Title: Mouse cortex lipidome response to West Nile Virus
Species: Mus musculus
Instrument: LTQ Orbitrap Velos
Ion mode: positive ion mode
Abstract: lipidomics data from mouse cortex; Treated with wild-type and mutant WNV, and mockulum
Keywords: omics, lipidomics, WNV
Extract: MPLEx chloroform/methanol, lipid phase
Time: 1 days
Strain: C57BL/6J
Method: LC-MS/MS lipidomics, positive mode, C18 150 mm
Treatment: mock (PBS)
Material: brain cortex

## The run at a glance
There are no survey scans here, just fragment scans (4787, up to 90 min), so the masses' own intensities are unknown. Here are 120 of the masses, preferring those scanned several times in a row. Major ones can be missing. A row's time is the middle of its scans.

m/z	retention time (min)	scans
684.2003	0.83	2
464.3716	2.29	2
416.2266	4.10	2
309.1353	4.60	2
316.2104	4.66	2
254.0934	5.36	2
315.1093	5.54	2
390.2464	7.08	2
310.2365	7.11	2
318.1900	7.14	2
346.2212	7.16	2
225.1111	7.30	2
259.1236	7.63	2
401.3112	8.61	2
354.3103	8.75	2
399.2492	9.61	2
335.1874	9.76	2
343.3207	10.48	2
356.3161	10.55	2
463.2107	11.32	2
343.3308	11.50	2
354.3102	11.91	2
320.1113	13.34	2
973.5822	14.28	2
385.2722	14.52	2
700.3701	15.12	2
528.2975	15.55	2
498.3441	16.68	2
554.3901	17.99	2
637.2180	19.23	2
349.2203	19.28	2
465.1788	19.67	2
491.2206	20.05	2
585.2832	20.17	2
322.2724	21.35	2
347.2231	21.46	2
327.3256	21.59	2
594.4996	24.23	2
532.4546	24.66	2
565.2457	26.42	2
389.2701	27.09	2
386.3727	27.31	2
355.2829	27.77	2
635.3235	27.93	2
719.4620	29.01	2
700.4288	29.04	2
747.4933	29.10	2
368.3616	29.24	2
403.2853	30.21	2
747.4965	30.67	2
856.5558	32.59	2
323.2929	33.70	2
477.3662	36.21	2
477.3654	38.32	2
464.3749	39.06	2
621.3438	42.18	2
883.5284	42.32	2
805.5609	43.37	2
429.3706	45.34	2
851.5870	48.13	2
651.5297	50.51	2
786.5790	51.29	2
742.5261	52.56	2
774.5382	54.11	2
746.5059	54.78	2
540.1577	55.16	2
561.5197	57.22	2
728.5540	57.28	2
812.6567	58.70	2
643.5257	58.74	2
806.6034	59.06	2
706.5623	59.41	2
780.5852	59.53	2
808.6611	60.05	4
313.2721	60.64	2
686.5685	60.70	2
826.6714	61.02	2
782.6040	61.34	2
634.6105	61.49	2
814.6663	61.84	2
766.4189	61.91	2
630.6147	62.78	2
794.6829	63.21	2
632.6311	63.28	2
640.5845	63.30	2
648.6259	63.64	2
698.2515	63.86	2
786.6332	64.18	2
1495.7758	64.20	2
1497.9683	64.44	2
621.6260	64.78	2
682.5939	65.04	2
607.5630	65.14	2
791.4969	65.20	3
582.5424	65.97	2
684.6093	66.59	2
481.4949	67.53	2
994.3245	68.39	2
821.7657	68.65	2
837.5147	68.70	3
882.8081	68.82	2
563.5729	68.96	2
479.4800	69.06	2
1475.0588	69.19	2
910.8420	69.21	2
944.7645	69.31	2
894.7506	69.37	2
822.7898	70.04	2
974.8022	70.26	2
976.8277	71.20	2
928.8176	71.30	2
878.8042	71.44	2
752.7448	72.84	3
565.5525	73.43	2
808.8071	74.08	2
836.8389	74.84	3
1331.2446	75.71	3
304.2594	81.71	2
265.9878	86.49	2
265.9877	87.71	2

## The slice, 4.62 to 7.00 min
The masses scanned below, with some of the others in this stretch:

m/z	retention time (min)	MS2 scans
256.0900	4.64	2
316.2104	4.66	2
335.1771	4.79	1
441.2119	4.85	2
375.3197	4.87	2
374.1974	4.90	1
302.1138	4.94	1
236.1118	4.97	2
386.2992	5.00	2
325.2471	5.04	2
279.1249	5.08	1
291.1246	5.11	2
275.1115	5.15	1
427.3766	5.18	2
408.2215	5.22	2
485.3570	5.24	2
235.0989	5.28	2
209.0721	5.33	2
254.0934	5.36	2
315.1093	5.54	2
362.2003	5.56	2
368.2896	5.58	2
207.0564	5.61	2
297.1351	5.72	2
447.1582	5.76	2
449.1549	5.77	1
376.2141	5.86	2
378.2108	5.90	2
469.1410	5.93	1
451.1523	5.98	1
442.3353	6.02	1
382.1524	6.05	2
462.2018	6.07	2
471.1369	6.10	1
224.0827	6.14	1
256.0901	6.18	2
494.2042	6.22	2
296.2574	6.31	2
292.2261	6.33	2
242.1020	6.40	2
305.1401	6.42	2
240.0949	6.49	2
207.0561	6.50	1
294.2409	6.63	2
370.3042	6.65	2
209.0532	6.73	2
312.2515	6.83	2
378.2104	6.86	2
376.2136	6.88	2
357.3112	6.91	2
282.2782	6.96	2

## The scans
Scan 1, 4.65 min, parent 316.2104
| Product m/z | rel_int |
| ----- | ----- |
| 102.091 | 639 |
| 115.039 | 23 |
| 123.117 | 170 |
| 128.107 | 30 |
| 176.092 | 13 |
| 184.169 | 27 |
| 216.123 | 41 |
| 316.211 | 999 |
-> C16H30NO5+; most likely C16H29NO5 as [M+H]+. No structure assigned. Likely class: Fatty Acyls.
Annotated peaks:
- 316.211 precursor
- 216.123 C10H18NO4+
- 184.169 C11H22NO+
- 128.107 C7H14NO+
- 123.117 C9H15+
- 102.091 C5H12NO+
Chance of each structure for C16H29NO5 [M+H]+:
- COC(=O)CCC(=O)OCCN1C(C)(C)CC(O)CC1(C)C, p=0.11
- CC1(C)CC(OC(=O)CCCC(=O)O)CC(C)(C)N1CCO (in silico), p=0.03
- COC(=O)CCC(=O)OC1CC(C)(C)N(CCO)C(C)(C)C1 (in silico), p=0.03
- none of these, p=0.83

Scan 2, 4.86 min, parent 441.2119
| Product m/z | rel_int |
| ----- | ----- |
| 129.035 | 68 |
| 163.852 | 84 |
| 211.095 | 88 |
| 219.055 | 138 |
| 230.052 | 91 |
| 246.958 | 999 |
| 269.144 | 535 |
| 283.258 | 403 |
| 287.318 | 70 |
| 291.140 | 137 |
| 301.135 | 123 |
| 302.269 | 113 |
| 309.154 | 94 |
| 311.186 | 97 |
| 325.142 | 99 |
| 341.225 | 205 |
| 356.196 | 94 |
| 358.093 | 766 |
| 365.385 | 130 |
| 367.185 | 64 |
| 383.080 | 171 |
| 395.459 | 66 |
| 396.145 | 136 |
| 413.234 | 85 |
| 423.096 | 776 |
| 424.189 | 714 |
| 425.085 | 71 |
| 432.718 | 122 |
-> Ion formula probably C23H29N4O5+. A better scan would help confirm this. Much of the strong signal is not assigned to this ion.

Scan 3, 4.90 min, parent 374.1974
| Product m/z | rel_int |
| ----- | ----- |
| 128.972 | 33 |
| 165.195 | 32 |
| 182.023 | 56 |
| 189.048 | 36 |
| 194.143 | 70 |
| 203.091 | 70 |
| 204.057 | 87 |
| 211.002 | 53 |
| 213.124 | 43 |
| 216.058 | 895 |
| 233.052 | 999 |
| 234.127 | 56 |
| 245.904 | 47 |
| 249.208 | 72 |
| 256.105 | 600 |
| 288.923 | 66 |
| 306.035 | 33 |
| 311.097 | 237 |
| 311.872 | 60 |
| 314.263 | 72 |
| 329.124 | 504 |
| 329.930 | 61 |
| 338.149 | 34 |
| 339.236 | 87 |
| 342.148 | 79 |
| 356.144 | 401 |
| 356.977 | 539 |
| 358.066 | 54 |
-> Ion formula probably C21H29ClN3O+. A better scan would help confirm this. Much of the strong signal is not assigned to this ion.

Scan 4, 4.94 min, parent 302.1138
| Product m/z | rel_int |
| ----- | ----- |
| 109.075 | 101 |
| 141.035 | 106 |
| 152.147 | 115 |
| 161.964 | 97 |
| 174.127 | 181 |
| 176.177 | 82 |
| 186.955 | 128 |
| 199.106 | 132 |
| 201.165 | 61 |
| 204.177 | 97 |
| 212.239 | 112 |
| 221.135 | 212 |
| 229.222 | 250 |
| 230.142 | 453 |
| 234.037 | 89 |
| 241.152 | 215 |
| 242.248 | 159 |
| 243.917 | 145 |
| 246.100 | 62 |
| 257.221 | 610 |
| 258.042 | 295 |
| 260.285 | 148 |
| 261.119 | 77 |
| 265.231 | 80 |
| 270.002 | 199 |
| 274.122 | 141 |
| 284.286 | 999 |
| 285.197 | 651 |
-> Small ions: 174.127 C12H16N+, 109.075 C6H9N2+.

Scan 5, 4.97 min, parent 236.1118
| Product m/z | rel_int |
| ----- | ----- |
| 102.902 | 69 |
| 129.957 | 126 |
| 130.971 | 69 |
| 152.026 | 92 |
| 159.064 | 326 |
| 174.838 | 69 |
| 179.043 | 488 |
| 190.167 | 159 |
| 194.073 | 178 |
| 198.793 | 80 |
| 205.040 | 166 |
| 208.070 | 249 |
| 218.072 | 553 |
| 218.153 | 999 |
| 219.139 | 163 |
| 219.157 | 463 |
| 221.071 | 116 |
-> Ion formula probably C9H18NO6+. A better scan would help confirm this.

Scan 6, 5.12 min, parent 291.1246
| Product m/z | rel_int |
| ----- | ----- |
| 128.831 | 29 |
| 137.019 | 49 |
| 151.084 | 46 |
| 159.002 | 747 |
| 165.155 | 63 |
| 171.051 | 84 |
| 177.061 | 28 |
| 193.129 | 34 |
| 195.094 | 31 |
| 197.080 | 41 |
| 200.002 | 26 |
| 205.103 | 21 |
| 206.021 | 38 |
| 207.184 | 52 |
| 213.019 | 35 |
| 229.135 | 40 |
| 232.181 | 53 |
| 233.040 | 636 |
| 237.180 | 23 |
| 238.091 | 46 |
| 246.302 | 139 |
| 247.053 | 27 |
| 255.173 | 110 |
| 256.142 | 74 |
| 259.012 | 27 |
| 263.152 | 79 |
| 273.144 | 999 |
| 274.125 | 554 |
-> Ion formula probably C16H20ClN2O+. This ion alone may not settle the call. Much of the strong signal is not assigned to this ion.

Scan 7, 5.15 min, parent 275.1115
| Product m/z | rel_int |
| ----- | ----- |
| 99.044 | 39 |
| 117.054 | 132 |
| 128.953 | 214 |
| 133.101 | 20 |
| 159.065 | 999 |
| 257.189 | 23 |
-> Ion formula probably C12H19O7+. A better scan would help confirm this.
Annotated peaks:
- 159.065 C7H11O4+
- 117.054 C5H9O3+
Chance of each structure for C12H18O7 [M+H]+:
- 2,3-diacetyloxypropyl 4-oxopentanoate, CC(=O)CCC(=O)OCC(COC(C)=O)OC(C)=O, p=0.13
- CC(=O)CCC(=O)OC(COC(C)=O)COC(C)=O (in silico), p=0.05
- none of these, p=0.82

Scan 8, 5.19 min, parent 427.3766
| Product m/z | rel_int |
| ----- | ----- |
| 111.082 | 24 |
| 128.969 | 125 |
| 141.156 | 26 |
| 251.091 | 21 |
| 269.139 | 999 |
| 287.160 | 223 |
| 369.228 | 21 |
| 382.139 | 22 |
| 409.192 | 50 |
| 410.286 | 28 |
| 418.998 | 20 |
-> The ion is C26H51O4+. A better scan would help confirm this. Much of the strong signal is not assigned to this ion.

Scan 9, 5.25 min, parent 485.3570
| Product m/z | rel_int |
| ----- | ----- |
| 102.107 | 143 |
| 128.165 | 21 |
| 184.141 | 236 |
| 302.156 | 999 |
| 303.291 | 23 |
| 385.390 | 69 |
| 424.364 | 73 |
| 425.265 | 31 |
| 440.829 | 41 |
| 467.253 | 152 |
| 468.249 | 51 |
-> The ion is C26H49N2O6+. A better scan would help confirm this. Much of the strong signal is not assigned to this ion.

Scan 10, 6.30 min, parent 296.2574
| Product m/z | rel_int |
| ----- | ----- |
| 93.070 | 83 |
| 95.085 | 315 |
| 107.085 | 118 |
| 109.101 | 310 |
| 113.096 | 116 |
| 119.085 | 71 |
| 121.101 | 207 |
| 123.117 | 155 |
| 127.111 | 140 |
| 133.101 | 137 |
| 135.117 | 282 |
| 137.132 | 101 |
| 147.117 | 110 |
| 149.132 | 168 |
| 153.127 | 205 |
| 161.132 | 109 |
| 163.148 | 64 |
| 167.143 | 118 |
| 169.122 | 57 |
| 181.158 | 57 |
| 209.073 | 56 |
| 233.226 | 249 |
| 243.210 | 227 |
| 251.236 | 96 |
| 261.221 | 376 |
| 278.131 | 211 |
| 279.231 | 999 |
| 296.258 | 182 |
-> The ion is C18H34NO2+.
Annotated peaks:
- 296.258 precursor
- 279.231 C18H31O2+ (NH3 lost)
- 261.221 C18H29O+ (H2O + NH3 lost)
- 251.236 C17H31O+ (CH3NO lost)
- 243.210 C18H27+ (2 H2O + NH3 lost)
- 233.226 C17H29+ (CH5NO2 lost)
- 181.158 C12H21O+
- 169.122 C10H17O2+
- 167.143 C11H19O+
- 163.148 C12H19+
- 161.132 C12H17+
- 153.127 C10H17O+
- 149.132 C11H17+
- 147.117 C11H15+
- 137.132 C10H17+
- 135.117 C10H15+
- 133.101 C10H13+
- 127.111 C8H15O+
- 123.117 C9H15+
- 121.101 C9H13+
- 119.085 C9H11+
- 113.096 C7H13O+
- 109.101 C8H13+
- 107.085 C8H11+
- 95.085 C7H11+
- 93.070 C7H9+

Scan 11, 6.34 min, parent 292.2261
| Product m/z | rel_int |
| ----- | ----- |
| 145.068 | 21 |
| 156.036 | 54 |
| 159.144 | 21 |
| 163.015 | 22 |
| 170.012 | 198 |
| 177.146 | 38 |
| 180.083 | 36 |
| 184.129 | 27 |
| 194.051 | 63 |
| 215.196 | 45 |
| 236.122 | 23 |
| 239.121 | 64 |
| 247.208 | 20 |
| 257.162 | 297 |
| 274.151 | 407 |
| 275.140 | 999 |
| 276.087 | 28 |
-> Ion formula probably C18H30NO2+. Much of the strong signal is not assigned to this ion.

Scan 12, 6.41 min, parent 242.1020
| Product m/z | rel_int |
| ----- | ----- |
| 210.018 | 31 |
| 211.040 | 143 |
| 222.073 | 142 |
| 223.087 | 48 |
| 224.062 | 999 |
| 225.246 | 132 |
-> Ion formula probably C11H16NO5+. A better scan would help confirm this. Much of the strong signal is not assigned to this ion.

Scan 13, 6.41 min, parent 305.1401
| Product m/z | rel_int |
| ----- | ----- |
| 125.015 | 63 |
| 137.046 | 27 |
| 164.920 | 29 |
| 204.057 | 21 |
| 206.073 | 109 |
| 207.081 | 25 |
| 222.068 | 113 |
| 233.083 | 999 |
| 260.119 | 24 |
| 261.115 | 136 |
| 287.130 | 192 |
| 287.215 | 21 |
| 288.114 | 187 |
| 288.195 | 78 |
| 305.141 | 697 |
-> C17H22ClN2O+; most likely C17H21ClN2O as [M+H]+. No structure assigned.
Annotated peaks:
- 305.141 precursor
- 288.114 C17H19ClNO+ (NH3 lost)
- 287.130 C17H20ClN2+ (H2O lost)
- 261.115 C15H18ClN2+ (C2H4O lost)
- 233.083 C13H14ClN2+ (C4H8O lost)
- 222.068 C12H13ClNO+ (C5H9N lost)
- 206.073 C12H13ClN+ (C5H9NO lost)
- 125.015 C7H6Cl+

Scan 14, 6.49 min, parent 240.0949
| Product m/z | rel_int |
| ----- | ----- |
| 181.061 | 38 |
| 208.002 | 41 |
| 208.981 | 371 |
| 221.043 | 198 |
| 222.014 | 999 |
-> Ion formula probably C13H17ClNO+. What was isolated is the M+2 isotope of that ion.

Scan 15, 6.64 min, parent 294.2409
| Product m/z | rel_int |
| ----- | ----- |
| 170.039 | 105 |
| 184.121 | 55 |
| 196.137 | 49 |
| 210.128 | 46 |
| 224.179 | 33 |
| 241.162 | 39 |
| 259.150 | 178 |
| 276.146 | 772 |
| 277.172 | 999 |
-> The ion is C18H32NO2+. A better scan would help confirm this. Much of the strong signal is not assigned to this ion.

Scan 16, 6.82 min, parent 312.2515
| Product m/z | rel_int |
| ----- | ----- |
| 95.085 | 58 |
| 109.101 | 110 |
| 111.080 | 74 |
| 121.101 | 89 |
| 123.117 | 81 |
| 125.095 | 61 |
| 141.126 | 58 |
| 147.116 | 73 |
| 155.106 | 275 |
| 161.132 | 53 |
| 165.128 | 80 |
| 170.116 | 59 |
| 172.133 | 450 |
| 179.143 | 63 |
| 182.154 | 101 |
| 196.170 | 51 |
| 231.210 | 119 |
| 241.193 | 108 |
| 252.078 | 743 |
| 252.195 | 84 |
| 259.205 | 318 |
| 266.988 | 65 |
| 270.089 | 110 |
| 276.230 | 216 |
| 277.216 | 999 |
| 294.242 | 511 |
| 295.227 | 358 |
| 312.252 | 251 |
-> The ion is C18H34NO3+.
Annotated peaks:
- 312.252 precursor
- 295.227 C18H31O3+ (NH3 lost)
- 294.242 C18H32NO2+ (H2O lost)
- 277.216 C18H29O2+ (H2O + NH3 lost)
- 276.230 C18H30NO+ (2 H2O lost)
- 259.205 C18H27O+ (2 H2O + NH3 lost)
- 252.195 C15H26NO2+ (C3H8O lost)
- 241.193 C18H25+
- 231.210 C17H27+
- 196.170 C12H22NO+
- 182.154 C11H20NO+
- 179.143 C12H19O+
- 172.133 C9H18NO2+
- 165.128 C11H17O+
- 161.132 C12H17+
- 155.106 C9H15O2+
- 147.116 C11H15+
- 125.095 C8H13O+
- 123.117 C9H15+
- 121.101 C9H13+
- 111.080 C7H11O+
- 109.101 C8H13+
- 95.085 C7H11+

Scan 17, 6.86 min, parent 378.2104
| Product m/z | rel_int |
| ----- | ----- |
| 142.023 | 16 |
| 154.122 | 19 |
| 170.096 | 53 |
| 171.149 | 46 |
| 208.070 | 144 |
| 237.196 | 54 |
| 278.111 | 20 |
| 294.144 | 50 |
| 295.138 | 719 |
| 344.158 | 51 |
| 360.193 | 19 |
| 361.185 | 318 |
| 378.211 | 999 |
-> Precursor loses NH3 to 361.185. Small ions: 170.096 C12H12N+.

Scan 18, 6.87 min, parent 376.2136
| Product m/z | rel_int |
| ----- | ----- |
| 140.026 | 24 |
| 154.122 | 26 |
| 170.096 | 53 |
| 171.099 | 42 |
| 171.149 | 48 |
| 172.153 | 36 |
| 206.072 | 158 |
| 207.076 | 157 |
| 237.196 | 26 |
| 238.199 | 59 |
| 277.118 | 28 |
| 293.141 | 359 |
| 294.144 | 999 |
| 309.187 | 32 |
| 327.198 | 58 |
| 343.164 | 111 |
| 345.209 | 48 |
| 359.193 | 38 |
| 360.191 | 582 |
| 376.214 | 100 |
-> Ion formula probably C21H31ClN3O+. A better scan would help confirm this. Much of the strong signal is not assigned to this ion.

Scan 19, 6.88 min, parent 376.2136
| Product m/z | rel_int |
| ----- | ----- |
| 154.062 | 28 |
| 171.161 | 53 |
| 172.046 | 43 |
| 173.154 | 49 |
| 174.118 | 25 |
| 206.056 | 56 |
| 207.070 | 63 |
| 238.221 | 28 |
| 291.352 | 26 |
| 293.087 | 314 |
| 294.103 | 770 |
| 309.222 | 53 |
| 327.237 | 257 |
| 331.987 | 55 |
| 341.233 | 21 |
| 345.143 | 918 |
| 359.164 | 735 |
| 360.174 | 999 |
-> Ion formula probably C21H31ClN3O+. A better scan would help confirm this. Much of the strong signal is not assigned to this ion.

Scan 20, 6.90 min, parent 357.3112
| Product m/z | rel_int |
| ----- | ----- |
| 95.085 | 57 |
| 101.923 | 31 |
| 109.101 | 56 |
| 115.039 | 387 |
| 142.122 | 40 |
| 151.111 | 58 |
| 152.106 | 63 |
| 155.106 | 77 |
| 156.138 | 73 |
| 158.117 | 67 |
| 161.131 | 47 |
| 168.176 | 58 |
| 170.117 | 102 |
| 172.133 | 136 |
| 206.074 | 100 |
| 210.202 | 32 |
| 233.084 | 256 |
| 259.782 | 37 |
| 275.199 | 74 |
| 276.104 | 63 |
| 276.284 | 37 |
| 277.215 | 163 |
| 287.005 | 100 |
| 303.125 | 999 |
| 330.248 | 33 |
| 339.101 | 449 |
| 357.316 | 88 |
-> Small ions: 115.039 C5H7O3+, 109.101 C8H13+, 95.085 C7H11+.

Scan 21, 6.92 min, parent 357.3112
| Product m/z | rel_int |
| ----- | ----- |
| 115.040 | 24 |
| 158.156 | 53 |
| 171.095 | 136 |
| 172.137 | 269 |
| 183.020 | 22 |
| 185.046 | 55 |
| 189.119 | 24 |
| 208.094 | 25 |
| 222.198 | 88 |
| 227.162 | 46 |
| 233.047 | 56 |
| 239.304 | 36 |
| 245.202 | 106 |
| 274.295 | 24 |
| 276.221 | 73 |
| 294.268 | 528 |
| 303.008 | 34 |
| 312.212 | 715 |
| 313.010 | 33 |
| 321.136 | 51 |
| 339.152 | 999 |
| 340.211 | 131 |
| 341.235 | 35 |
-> Ion formula probably C20H41N2O3+. A better scan would help confirm this. Much of the strong signal is not assigned to this ion.

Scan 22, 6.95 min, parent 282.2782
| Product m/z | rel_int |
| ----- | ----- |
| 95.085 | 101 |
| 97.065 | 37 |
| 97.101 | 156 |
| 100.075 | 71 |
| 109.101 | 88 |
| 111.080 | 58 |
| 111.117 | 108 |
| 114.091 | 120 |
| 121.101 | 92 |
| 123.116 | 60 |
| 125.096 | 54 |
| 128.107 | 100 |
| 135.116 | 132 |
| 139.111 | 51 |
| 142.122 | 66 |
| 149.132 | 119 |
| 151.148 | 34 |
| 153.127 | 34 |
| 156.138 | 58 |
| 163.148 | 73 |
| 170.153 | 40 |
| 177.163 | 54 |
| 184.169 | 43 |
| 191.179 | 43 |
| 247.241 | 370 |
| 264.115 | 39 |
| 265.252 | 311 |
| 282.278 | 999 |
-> Tentatively the lipid FA 18:1 amide (C18H35NO, [M+H]+).
Annotated peaks:
- 282.278 precursor
- 265.252 C18H33O+ (NH3 lost)
- 247.241 C18H31+ (H2O + NH3 lost)
- 184.169 C11H22NO+ (C7H14 lost)
- 170.153 C10H20NO+
- 156.138 C9H18NO+
- 153.127 C10H17O+
- 151.148 C11H19+
- 149.132 C11H17+
- 142.122 C8H16NO+
- 139.111 C9H15O+
- 135.116 C10H15+
- 128.107 C7H14NO+
- 125.096 C8H13O+
- 123.116 C9H15+
- 121.101 C9H13+
- 114.091 C6H12NO+
- 111.117 C8H15+
- 111.080 C7H11O+
- 109.101 C8H13+
- 100.075 C5H10NO+
- 97.101 C7H13+
- 97.065 C6H9O+
- 95.085 C7H11+

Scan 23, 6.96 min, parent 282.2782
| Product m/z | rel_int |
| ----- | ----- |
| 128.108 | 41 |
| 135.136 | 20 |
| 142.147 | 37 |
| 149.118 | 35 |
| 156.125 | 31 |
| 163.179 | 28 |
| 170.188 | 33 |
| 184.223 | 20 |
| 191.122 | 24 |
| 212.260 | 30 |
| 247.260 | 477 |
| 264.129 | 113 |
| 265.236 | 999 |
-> Ion formula probably C18H36NO+. Much of the strong signal is not assigned to this ion.

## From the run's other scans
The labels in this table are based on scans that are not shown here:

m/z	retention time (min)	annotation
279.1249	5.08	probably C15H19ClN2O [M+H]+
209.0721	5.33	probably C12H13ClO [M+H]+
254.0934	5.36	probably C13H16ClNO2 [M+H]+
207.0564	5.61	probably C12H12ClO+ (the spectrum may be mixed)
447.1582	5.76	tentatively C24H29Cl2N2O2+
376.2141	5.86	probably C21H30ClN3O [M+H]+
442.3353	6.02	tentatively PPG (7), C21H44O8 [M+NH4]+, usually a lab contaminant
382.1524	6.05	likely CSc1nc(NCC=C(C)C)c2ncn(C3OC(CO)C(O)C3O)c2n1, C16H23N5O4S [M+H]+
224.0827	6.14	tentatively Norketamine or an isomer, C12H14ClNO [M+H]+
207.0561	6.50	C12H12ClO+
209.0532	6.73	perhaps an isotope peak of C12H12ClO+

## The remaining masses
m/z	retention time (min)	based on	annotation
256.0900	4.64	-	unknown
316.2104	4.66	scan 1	probably C16H29NO5 [M+H]+
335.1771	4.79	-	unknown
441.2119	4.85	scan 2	tentatively C23H29N4O5+ (the spectrum may be mixed)
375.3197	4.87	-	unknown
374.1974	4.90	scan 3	tentatively C21H29ClN3O+ (the spectrum may be mixed)
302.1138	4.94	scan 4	unknown
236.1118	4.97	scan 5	tentatively C9H18NO6+
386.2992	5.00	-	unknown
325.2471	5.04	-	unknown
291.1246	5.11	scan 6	tentatively C16H20ClN2O+ (the spectrum may be mixed)
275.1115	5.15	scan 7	tentatively C12H19O7+
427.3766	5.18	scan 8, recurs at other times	probably C26H51O4+ (the spectrum may be mixed) (perhaps background, or a peak's tail)
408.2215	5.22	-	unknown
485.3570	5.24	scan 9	probably C26H49N2O6+ (the spectrum may be mixed)
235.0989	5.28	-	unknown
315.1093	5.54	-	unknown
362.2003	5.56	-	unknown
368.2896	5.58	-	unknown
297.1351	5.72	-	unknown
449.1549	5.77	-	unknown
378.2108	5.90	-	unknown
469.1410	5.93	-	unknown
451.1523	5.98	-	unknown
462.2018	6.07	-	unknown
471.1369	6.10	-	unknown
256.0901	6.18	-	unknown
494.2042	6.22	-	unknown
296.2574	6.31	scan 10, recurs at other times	C18H34NO2+ (perhaps background, or a peak's tail)
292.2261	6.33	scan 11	tentatively C18H30NO2+ (the spectrum may be mixed)
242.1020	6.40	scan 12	tentatively C11H16NO5+ (the spectrum may be mixed)
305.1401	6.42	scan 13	probably C17H21ClN2O [M+H]+
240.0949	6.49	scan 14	perhaps an isotope peak of C13H17ClNO+
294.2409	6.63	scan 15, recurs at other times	probably C18H32NO2+ (the spectrum may be mixed) (perhaps background, or a peak's tail)
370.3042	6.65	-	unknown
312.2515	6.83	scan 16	C18H34NO3+
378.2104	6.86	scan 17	unknown
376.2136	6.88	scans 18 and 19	tentatively C21H31ClN3O+ (the spectrum may be mixed)
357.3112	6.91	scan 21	tentatively C20H41N2O3+ (the spectrum may be mixed)
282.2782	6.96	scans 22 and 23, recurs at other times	tentatively FA 18:1 amide, C18H35NO [M+H]+, usually a lab contaminant (perhaps background, or a peak's tail)